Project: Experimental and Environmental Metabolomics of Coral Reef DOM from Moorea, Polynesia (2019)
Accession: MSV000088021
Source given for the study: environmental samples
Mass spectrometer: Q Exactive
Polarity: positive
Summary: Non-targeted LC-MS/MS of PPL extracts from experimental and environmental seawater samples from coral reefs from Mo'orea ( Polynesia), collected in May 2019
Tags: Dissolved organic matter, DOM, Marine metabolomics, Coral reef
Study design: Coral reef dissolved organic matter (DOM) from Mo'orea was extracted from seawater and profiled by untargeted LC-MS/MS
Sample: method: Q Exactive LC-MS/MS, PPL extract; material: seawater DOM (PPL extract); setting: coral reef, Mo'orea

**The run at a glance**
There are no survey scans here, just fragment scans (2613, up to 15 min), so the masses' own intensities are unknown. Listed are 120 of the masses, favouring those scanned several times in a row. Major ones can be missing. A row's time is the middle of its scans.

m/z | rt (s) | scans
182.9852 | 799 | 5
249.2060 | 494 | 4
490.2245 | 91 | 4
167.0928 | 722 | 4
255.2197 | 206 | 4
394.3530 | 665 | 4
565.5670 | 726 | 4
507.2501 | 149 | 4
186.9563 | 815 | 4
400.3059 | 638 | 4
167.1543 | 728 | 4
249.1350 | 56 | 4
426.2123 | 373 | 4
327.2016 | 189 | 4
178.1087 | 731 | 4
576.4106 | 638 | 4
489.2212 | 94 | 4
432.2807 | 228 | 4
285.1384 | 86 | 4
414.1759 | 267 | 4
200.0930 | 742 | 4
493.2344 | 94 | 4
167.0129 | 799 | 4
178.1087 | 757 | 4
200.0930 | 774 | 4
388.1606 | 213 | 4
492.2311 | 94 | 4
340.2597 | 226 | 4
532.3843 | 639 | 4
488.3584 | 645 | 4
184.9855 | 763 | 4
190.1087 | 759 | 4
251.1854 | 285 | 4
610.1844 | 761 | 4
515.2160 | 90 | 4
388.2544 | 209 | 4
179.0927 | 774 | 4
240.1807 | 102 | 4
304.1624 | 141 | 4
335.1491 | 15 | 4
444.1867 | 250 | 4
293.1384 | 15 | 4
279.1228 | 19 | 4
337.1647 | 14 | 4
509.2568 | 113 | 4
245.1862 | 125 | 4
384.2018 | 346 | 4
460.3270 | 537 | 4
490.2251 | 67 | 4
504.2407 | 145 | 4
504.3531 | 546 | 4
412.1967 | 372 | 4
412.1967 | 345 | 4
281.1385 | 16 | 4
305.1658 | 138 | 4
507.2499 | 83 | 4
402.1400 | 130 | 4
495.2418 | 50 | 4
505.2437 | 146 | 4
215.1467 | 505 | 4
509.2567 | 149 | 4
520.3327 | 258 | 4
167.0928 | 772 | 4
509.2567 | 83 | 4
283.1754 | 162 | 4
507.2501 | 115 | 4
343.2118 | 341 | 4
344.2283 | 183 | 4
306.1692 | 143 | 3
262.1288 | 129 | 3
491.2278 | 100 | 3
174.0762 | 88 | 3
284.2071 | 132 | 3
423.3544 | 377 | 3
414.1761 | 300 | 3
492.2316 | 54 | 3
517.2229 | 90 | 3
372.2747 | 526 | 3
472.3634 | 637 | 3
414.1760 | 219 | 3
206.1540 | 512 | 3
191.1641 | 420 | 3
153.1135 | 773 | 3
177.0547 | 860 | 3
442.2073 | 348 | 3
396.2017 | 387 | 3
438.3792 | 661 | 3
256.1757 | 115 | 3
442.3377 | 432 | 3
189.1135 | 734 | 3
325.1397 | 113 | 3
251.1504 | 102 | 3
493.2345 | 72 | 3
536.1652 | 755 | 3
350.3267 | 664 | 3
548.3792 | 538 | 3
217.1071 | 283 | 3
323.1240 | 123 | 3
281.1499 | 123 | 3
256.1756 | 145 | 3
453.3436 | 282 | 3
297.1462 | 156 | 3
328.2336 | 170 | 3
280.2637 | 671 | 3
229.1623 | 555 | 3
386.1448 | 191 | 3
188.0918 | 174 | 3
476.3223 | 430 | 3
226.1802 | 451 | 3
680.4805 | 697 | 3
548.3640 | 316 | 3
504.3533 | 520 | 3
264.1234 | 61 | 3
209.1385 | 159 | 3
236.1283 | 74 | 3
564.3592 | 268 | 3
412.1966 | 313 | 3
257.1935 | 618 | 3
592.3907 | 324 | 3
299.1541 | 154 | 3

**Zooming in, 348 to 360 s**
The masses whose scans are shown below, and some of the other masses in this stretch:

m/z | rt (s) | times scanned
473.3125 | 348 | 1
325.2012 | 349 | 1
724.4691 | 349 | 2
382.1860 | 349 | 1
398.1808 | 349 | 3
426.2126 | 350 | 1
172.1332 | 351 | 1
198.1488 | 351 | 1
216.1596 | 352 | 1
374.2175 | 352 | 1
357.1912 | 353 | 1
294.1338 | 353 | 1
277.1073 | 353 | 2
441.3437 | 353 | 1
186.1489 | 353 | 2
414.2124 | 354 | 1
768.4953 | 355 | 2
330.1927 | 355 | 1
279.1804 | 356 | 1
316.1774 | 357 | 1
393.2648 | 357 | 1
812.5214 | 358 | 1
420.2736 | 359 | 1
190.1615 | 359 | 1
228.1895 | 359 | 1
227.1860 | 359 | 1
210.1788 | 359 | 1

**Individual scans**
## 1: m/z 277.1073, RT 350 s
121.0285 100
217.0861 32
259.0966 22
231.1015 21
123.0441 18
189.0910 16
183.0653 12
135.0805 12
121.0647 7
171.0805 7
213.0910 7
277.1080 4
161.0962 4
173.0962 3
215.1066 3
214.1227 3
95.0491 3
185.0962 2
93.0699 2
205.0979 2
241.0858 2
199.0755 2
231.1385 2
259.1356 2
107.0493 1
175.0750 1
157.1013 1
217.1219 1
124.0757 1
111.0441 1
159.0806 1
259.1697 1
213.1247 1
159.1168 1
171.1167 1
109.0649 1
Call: The ion is C15H17O5+.
Peak formulas, by exact mass:
- m/z 121.0285 C7H5O2+
- m/z 121.0647 C8H9O+
- m/z 123.0441 C7H7O2+
- m/z 135.0805 C9H11O+
- m/z 161.0962 C11H13O+
- m/z 171.0805 C12H11O+
- m/z 183.0653 C9H11O4+
- m/z 189.0910 C12H13O2+
- m/z 213.0910 C14H13O2+
- m/z 217.0861 C13H13O3+
- m/z 231.1015 C14H15O3+
- m/z 259.0966 C15H15O4+
- m/z 277.1080 precursor

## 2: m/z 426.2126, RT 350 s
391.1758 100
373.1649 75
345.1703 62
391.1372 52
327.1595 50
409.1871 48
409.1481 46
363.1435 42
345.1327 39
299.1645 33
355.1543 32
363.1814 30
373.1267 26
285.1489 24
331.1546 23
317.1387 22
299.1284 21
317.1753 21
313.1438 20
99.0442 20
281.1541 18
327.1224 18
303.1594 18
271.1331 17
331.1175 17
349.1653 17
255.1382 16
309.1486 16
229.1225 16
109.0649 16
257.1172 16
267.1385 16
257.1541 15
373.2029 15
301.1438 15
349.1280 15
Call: Likely formula C21H28O8 ([M+NH4]+, ion C21H32NO8+).
Peak formulas, by exact mass:
- m/z 99.0442 C5H7O2+
- m/z 109.0649 C7H9O+
- m/z 229.1225 C15H17O2+
- m/z 257.1541 C17H21O2+
- m/z 267.1385 C18H19O2+
- m/z 281.1541 C19H21O2+
- m/z 285.1489 C18H21O3+
- m/z 299.1284 C18H19O4+
- m/z 299.1645 C19H23O3+
- m/z 301.1438 C18H21O4+
- m/z 303.1594 C18H23O4+
- m/z 309.1486 C20H21O3+
- m/z 313.1438 C19H21O4+
- m/z 317.1387 C18H21O5+
- m/z 317.1753 C19H25O4+
- m/z 327.1224 C19H19O5+
- m/z 327.1595 C20H23O4+
- m/z 331.1175 C18H19O6+
- m/z 331.1546 C19H23O5+
- m/z 345.1327 C19H21O6+
- m/z 345.1703 C20H25O5+
- m/z 349.1280 C18H21O7+
- m/z 349.1653 C19H25O6+
- m/z 355.1543 C21H23O5+
- m/z 363.1435 C19H23O7+
- m/z 363.1814 C20H27O6+
- m/z 373.1649 C21H25O6+
- m/z 391.1758 C21H27O7+
- m/z 409.1871 C21H29O8+

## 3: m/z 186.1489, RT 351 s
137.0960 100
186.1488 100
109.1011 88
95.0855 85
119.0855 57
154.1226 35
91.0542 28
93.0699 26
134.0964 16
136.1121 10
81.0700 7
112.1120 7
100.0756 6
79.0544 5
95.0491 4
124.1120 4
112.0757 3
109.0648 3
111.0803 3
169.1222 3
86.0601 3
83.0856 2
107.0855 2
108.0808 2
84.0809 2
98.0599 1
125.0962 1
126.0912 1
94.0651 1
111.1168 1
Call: The ion is C10H20NO2+.
Peak formulas, by exact mass:
- m/z 79.0544 C6H7+
- m/z 81.0700 C6H9+
- m/z 91.0542 C7H7+
- m/z 93.0699 C7H9+
- m/z 95.0491 C6H7O+
- m/z 95.0855 C7H11+
- m/z 100.0756 C5H10NO+
- m/z 109.1011 C8H13+
- m/z 112.1120 C7H14N+
- m/z 119.0855 C9H11+
- m/z 134.0964 C9H12N+
- m/z 136.1121 C9H14N+
- m/z 137.0960 C9H13O+
- m/z 154.1226 C9H16NO+
- m/z 186.1488 precursor

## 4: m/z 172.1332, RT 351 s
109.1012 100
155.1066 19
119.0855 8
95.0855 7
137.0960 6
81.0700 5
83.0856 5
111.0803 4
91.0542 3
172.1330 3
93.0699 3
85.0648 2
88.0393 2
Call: Likely formula C9H14O2 ([M+NH4]+, ion C9H18NO2+).
Peak formulas, by exact mass:
- m/z 81.0700 C6H9+
- m/z 83.0856 C6H11+
- m/z 95.0855 C7H11+
- m/z 109.1012 C8H13+
- m/z 119.0855 C9H11+
- m/z 137.0960 C9H13O+
- m/z 155.1066 C9H15O2+
- m/z 172.1330 precursor

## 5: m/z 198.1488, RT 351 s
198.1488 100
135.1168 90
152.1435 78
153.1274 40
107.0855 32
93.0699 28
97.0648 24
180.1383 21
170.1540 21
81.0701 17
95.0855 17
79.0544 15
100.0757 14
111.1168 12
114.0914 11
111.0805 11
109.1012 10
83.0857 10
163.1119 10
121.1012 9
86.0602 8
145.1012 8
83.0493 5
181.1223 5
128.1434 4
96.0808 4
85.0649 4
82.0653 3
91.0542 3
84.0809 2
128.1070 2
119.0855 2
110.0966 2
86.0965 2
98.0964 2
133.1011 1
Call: The ion is C11H20NO2+.
Peak formulas, by exact mass:
- m/z 79.0544 C6H7+
- m/z 81.0701 C6H9+
- m/z 83.0493 C5H7O+
- m/z 83.0857 C6H11+
- m/z 85.0649 C5H9O+
- m/z 86.0602 C4H8NO+
- m/z 93.0699 C7H9+
- m/z 95.0855 C7H11+
- m/z 96.0808 C6H10N+
- m/z 97.0648 C6H9O+
- m/z 100.0757 C5H10NO+
- m/z 107.0855 C8H11+
- m/z 109.1012 C8H13+
- m/z 111.0805 C7H11O+
- m/z 111.1168 C8H15+
- m/z 114.0914 C6H12NO+
- m/z 121.1012 C9H13+
- m/z 128.1434 C8H18N+
- m/z 135.1168 C10H15+
- m/z 145.1012 C11H13+
- m/z 152.1435 C10H18N+
- m/z 153.1274 C10H17O+
- m/z 163.1119 C11H15O+
- m/z 170.1540 C10H20NO+
- m/z 180.1383 C11H18NO+
- m/z 181.1223 C11H17O2+
- m/z 198.1488 precursor

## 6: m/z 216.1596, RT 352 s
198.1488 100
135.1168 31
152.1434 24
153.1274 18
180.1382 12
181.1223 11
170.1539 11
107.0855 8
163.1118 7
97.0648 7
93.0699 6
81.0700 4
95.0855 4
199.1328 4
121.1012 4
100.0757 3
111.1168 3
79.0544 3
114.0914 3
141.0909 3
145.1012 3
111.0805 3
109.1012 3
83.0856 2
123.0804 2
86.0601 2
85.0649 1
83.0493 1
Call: Likely formula C11H21NO3 ([M+H]+, ion C11H22NO3+).
Peak formulas, by exact mass:
- m/z 81.0700 C6H9+
- m/z 93.0699 C7H9+
- m/z 95.0855 C7H11+
- m/z 97.0648 C6H9O+
- m/z 107.0855 C8H11+
- m/z 135.1168 C10H15+
- m/z 152.1434 C10H18N+
- m/z 153.1274 C10H17O+
- m/z 163.1118 C11H15O+
- m/z 170.1539 C10H20NO+
- m/z 180.1382 C11H18NO+
- m/z 181.1223 C11H17O2+
- m/z 198.1488 C11H20NO2+
- m/z 199.1328 C11H19O3+
Chance of each structure for C11H21NO3 [M+H]+:
- 11-amino-11-oxoundecanoic acid, NC(=O)CCCCCCCCCC(=O)O (in silico) (0.19)
- 11-amino-2-oxoundecanoic acid, NCCCCCCCCCC(=O)C(=O)O (0.03)
- none of these (0.78)

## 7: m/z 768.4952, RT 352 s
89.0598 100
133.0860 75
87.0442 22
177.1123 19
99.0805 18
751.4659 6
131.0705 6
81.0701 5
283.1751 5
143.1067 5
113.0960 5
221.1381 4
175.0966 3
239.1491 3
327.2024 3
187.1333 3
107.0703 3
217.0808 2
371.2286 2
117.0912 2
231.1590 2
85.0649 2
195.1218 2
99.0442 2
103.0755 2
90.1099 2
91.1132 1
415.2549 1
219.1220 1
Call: Likely formula C34H70O17 ([M+NH4]+, ion C34H74NO17+).
Peak formulas, by exact mass:
- m/z 81.0701 C6H9+
- m/z 87.0442 C4H7O2+
- m/z 89.0598 C4H9O2+
- m/z 99.0805 C6H11O+
- m/z 113.0960 C7H13O+
- m/z 131.0705 C6H11O3+
- m/z 133.0860 C6H13O3+
- m/z 143.1067 C8H15O2+
- m/z 177.1123 C8H17O4+
- m/z 283.1751 C12H27O7+
Chance of each structure for C34H70O17 [M+NH4]+:
- CCC(CO)(COCCOCCOCCOCCOCCOCCOCCO)COCCOCCOCCOCCOCCOCCOCCO (in silico) (0.07)
- CCC(COCCOCCOCCOCCO)(COCCOCCOCCOCCOCCO)COCCOCCOCCOCCOCCO (in silico) (0.04)
- none of these (0.89)

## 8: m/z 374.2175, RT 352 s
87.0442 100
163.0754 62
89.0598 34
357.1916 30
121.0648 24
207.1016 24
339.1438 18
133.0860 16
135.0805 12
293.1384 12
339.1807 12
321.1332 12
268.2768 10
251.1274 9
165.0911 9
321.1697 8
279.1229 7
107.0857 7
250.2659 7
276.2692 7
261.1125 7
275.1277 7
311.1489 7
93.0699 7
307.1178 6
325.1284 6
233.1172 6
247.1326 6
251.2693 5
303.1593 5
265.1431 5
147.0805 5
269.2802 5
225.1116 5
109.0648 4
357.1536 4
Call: Likely formula C18H28O7 ([M+NH4]+, ion C18H32NO7+).
Peak formulas, by exact mass:
- m/z 87.0442 C4H7O2+
- m/z 89.0598 C4H9O2+
- m/z 93.0699 C7H9+
- m/z 107.0857 C8H11+
- m/z 109.0648 C7H9O+
- m/z 121.0648 C8H9O+
- m/z 133.0860 C6H13O3+
- m/z 135.0805 C9H11O+
- m/z 147.0805 C10H11O+
- m/z 163.0754 C10H11O2+
- m/z 165.0911 C10H13O2+
- m/z 225.1116 C12H17O4+
- m/z 247.1326 C15H19O3+
- m/z 261.1125 C15H17O4+
- m/z 265.1431 C15H21O4+
- m/z 275.1277 C16H19O4+
- m/z 279.1229 C15H19O5+
- m/z 293.1384 C16H21O5+
- m/z 303.1593 C18H23O4+
- m/z 311.1489 C16H23O6+
- m/z 321.1697 C18H25O5+
- m/z 339.1807 C18H27O6+
- m/z 357.1916 C18H29O7+
Chance of each structure for C18H28O7 [M+NH4]+:
- CC(=O)c1ccc(OCCOCCOCCOCCOCCO)cc1 (in silico) (0.09)
- c1ccc2c(c1)OCCOCCOCCOCCOCCOCCO2 (0.04)
- none of these (0.87)

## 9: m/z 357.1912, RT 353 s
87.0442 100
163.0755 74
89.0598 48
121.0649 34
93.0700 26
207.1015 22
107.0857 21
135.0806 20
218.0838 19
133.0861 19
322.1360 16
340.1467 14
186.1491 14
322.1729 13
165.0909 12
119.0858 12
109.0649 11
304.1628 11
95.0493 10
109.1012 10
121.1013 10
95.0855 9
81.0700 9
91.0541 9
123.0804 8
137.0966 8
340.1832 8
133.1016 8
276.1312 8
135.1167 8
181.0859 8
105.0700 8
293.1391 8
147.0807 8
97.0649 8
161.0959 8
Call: Comes out with scan 8, and together they fit one molecule, C18H28O7, as [M+NH4]+ there and [M+H]+ here. So this ion is probably C18H29O7+.
Peak formulas, by exact mass:
- m/z 81.0700 C6H9+
- m/z 87.0442 C4H7O2+
- m/z 89.0598 C4H9O2+
- m/z 91.0541 C7H7+
- m/z 93.0700 C7H9+
- m/z 95.0493 C6H7O+
- m/z 95.0855 C7H11+
- m/z 97.0649 C6H9O+
- m/z 105.0700 C8H9+
- m/z 107.0857 C8H11+
- m/z 109.0649 C7H9O+
- m/z 109.1012 C8H13+
- m/z 119.0858 C9H11+
- m/z 121.0649 C8H9O+
- m/z 121.1013 C9H13+
- m/z 123.0804 C8H11O+
- m/z 133.0861 C6H13O3+
- m/z 133.1016 C10H13+
- m/z 135.0806 C9H11O+
- m/z 135.1167 C10H15+
- m/z 137.0966 C9H13O+
- m/z 147.0807 C10H11O+
- m/z 161.0959 C11H13O+
- m/z 163.0755 C10H11O2+
- m/z 165.0909 C10H13O2+
- m/z 181.0859 C10H13O3+
- m/z 207.1015 C12H15O3+
- m/z 293.1391 C16H21O5+

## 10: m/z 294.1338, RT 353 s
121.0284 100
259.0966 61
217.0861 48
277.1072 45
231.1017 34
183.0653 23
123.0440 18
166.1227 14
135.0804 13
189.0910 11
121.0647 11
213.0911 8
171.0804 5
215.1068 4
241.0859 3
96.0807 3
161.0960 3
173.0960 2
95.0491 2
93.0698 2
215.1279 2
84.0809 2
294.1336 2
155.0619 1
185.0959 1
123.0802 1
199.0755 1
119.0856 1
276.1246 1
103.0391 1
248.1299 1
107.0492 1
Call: The ion is C15H20NO5+.
Peak formulas, by exact mass:
- m/z 121.0284 C7H5O2+
- m/z 121.0647 C8H9O+
- m/z 123.0440 C7H7O2+
- m/z 135.0804 C9H11O+
- m/z 166.1227 C10H16NO+
- m/z 171.0804 C12H11O+
- m/z 183.0653 C9H11O4+
- m/z 189.0910 C12H13O2+
- m/z 213.0911 C14H13O2+
- m/z 215.1068 C14H15O2+
- m/z 217.0861 C13H13O3+
- m/z 231.1017 C14H15O3+
- m/z 259.0966 C15H15O4+
- m/z 277.1072 C15H17O5+
- m/z 294.1336 precursor

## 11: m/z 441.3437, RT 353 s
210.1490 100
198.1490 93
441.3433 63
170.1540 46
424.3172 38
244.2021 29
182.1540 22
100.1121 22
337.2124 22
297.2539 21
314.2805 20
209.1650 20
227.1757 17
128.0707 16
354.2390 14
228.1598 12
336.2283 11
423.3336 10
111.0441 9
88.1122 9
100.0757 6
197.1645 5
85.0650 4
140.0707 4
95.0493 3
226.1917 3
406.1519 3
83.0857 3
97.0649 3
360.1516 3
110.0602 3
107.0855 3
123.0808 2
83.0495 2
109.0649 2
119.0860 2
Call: Likely formula C23H44N4O4 ([M+H]+, ion C23H45N4O4+).
Peak formulas, by exact mass:
- m/z 85.0650 C5H9O+
- m/z 88.1122 C5H14N+
- m/z 100.0757 C5H10NO+
- m/z 100.1121 C6H14N+
- m/z 111.0441 C6H7O2+
- m/z 128.0707 C6H10NO2+
- m/z 140.0707 C7H10NO2+
- m/z 170.1540 C10H20NO+
- m/z 182.1540 C11H20NO+
- m/z 197.1645 C11H21N2O+
- m/z 198.1490 C11H20NO2+
- m/z 209.1650 C12H21N2O+
- m/z 210.1490 C12H20NO2+
- m/z 227.1757 C12H23N2O2+
- m/z 228.1598 C12H22NO3+
- m/z 244.2021 C12H26N3O2+
- m/z 297.2539 C17H33N2O2+
- m/z 314.2805 C17H36N3O2+
- m/z 354.2390 C18H32N3O4+
- m/z 423.3336 C23H43N4O3+
- m/z 424.3172 C23H42N3O4+
- m/z 441.3433 precursor

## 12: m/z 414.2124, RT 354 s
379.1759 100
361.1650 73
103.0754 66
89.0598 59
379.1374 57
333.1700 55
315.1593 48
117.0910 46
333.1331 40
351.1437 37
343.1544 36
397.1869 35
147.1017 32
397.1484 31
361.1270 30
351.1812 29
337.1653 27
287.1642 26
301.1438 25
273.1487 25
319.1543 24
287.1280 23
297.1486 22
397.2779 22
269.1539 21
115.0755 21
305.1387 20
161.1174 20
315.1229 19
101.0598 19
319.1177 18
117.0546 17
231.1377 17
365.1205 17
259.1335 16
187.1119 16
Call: Best ion formula, uncertain: C20H32NO8+.
Peak formulas, by exact mass:
- m/z 89.0598 C4H9O2+
- m/z 101.0598 C5H9O2+
- m/z 103.0754 C5H11O2+
- m/z 115.0755 C6H11O2+
- m/z 117.0546 C5H9O3+
- m/z 117.0910 C6H13O2+
- m/z 147.1017 C7H15O3+
- m/z 161.1174 C8H17O3+
- m/z 187.1119 C13H15O+
- m/z 231.1377 C15H19O2+
- m/z 269.1539 C18H21O2+
- m/z 273.1487 C17H21O3+
- m/z 287.1280 C17H19O4+
- m/z 287.1642 C18H23O3+
- m/z 297.1486 C19H21O3+
- m/z 301.1438 C18H21O4+
- m/z 305.1387 C17H21O5+
- m/z 315.1229 C18H19O5+
- m/z 315.1593 C19H23O4+
- m/z 319.1177 C17H19O6+
- m/z 319.1543 C18H23O5+
- m/z 333.1331 C18H21O6+
- m/z 333.1700 C19H25O5+
- m/z 337.1653 C18H25O6+
- m/z 343.1544 C20H23O5+
- m/z 351.1437 C18H23O7+
- m/z 351.1812 C19H27O6+
- m/z 361.1650 C20H25O6+
- m/z 379.1759 C20H27O7+
- m/z 397.1869 C20H29O8+

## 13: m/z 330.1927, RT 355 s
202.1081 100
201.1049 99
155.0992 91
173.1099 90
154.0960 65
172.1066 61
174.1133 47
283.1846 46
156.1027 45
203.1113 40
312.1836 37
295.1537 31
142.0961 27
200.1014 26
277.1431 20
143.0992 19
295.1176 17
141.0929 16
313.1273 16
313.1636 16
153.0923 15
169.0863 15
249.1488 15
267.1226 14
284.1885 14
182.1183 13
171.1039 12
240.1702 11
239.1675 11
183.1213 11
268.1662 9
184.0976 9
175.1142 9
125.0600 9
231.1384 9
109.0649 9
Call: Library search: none. No formula scored well. Fragments with one fitting formula: 169.0863 C9H13O3+, 125.0600 C7H9O2+, 109.0649 C7H9O+.

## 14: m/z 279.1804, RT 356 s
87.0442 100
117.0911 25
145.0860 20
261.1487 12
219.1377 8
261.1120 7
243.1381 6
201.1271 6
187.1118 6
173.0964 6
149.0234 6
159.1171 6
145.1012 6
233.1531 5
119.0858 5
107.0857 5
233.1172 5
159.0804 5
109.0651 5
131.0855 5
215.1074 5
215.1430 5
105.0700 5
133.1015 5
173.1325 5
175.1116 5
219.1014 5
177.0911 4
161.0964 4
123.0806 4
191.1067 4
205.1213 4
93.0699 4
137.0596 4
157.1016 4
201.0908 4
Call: Likely formula C13H26O6 ([M+H]+, ion C13H27O6+).
Peak formulas, by exact mass:
- m/z 87.0442 C4H7O2+
- m/z 105.0700 C8H9+
- m/z 107.0857 C8H11+
- m/z 109.0651 C7H9O+
- m/z 117.0911 C6H13O2+
- m/z 119.0858 C9H11+
- m/z 123.0806 C8H11O+
- m/z 131.0855 C10H11+
- m/z 133.1015 C10H13+
- m/z 145.0860 C7H13O3+
- m/z 145.1012 C11H13+
- m/z 159.1171 C12H15+
- m/z 161.0964 C11H13O+
- m/z 175.1116 C12H15O+
- m/z 177.0911 C11H13O2+
- m/z 191.1067 C12H15O2+

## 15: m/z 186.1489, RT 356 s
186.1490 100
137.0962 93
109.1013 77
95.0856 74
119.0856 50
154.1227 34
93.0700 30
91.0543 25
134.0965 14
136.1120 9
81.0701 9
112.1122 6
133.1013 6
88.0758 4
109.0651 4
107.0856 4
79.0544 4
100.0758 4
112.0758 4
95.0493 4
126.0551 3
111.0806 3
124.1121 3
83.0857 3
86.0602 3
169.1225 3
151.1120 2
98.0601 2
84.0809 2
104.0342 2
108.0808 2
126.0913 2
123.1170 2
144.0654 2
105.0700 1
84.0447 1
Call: The ion is C10H20NO2+.
Peak formulas, by exact mass:
- m/z 79.0544 C6H7+
- m/z 81.0701 C6H9+
- m/z 88.0758 C4H10NO+
- m/z 91.0543 C7H7+
- m/z 93.0700 C7H9+
- m/z 95.0493 C6H7O+
- m/z 95.0856 C7H11+
- m/z 100.0758 C5H10NO+
- m/z 107.0856 C8H11+
- m/z 109.0651 C7H9O+
- m/z 109.1013 C8H13+
- m/z 112.0758 C6H10NO+
- m/z 112.1122 C7H14N+
- m/z 119.0856 C9H11+
- m/z 133.1013 C10H13+
- m/z 134.0965 C9H12N+
- m/z 136.1120 C9H14N+
- m/z 137.0962 C9H13O+
- m/z 154.1227 C9H16NO+
- m/z 186.1490 precursor

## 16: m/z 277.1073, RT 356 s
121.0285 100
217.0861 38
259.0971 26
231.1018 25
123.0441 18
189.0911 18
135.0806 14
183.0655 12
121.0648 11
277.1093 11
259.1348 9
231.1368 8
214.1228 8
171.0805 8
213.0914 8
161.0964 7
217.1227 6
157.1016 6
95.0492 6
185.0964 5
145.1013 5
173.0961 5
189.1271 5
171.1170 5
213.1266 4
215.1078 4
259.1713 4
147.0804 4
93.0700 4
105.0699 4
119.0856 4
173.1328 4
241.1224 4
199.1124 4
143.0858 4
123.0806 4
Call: The ion is C15H17O5+.
Peak formulas, by exact mass:
- m/z 93.0700 C7H9+
- m/z 95.0492 C6H7O+
- m/z 105.0699 C8H9+
- m/z 119.0856 C9H11+
- m/z 121.0285 C7H5O2+
- m/z 121.0648 C8H9O+
- m/z 123.0441 C7H7O2+
- m/z 135.0806 C9H11O+
- m/z 145.1013 C11H13+
- m/z 147.0804 C10H11O+
- m/z 157.1016 C12H13+
- m/z 161.0964 C11H13O+
- m/z 171.0805 C12H11O+
- m/z 171.1170 C13H15+
- m/z 173.0961 C12H13O+
- m/z 183.0655 C9H11O4+
- m/z 185.0964 C13H13O+
- m/z 189.0911 C12H13O2+
- m/z 189.1271 C13H17O+
- m/z 213.0914 C14H13O2+
- m/z 217.0861 C13H13O3+
- m/z 231.1018 C14H15O3+
- m/z 259.0971 C15H15O4+
- m/z 277.1093 precursor

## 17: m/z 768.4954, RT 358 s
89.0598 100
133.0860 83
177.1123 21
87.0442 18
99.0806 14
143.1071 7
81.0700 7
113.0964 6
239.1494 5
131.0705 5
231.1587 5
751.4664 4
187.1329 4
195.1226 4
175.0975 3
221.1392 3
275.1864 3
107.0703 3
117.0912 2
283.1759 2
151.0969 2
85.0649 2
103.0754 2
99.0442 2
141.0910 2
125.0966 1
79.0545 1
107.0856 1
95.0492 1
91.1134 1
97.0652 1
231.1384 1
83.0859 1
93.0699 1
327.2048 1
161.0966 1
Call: Likely formula C34H70O17 ([M+NH4]+, ion C34H74NO17+). Likely class: Organooxygen compounds.
Peak formulas, by exact mass:
- m/z 81.0700 C6H9+
- m/z 87.0442 C4H7O2+
- m/z 89.0598 C4H9O2+
- m/z 99.0806 C6H11O+
- m/z 113.0964 C7H13O+
- m/z 131.0705 C6H11O3+
- m/z 133.0860 C6H13O3+
- m/z 143.1071 C8H15O2+
- m/z 177.1123 C8H17O4+
- m/z 187.1329 C10H19O3+
- m/z 231.1587 C12H23O4+
- m/z 239.1494 C10H23O6+
Chance of each structure for C34H70O17 [M+NH4]+:
- CCC(CO)(COCCOCCOCCOCCOCCOCCOCCO)COCCOCCOCCOCCOCCOCCOCCO (in silico) (0.07)
- CCC(COCCOCCOCCOCCO)(COCCOCCOCCOCCOCCO)COCCOCCOCCOCCOCCO (in silico) (0.04)
- none of these (0.89)

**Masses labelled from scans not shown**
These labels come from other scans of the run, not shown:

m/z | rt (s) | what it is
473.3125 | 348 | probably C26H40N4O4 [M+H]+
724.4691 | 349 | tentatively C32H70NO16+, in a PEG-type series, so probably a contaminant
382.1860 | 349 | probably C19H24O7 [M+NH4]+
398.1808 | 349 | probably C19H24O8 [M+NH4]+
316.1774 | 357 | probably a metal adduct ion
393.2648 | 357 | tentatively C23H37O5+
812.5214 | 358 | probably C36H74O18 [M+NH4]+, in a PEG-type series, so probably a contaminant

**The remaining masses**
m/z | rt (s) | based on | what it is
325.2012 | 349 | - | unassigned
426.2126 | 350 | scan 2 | probably C21H28O8 [M+NH4]+
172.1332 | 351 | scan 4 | probably C9H14O2 [M+NH4]+
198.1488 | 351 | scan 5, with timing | probably [M+H-H2O]+ of the molecule that gives 216.1596 (C11H21NO3)
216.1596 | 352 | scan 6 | probably C11H21NO3 [M+H]+
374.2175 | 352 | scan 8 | probably C18H28O7 [M+NH4]+
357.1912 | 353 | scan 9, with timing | probably [M+H]+ of the molecule that gives 374.2175 (C18H28O7)
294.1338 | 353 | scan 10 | C15H20NO5+
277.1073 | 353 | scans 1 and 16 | C15H17O5+
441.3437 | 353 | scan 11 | probably C23H44N4O4 [M+H]+
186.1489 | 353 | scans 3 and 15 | C10H20NO2+
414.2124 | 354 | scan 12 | tentatively C20H32NO8+
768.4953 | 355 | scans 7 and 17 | probably C34H70O17 [M+NH4]+, in a PEG-type series, so probably a contaminant
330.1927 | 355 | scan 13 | unassigned
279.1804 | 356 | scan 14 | probably C13H26O6 [M+H]+
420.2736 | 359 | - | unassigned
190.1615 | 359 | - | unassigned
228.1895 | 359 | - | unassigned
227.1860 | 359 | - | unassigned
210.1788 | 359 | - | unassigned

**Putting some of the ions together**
- At 352 s, 2 masses probably come from one molecule, C11H21NO3: 216.1596 [M+H]+ and 198.1488 [M+H-H2O]+.
- At 352 s, 2 masses probably come from one molecule, C18H28O7: 374.2175 [M+NH4]+ and 357.1912 [M+H]+.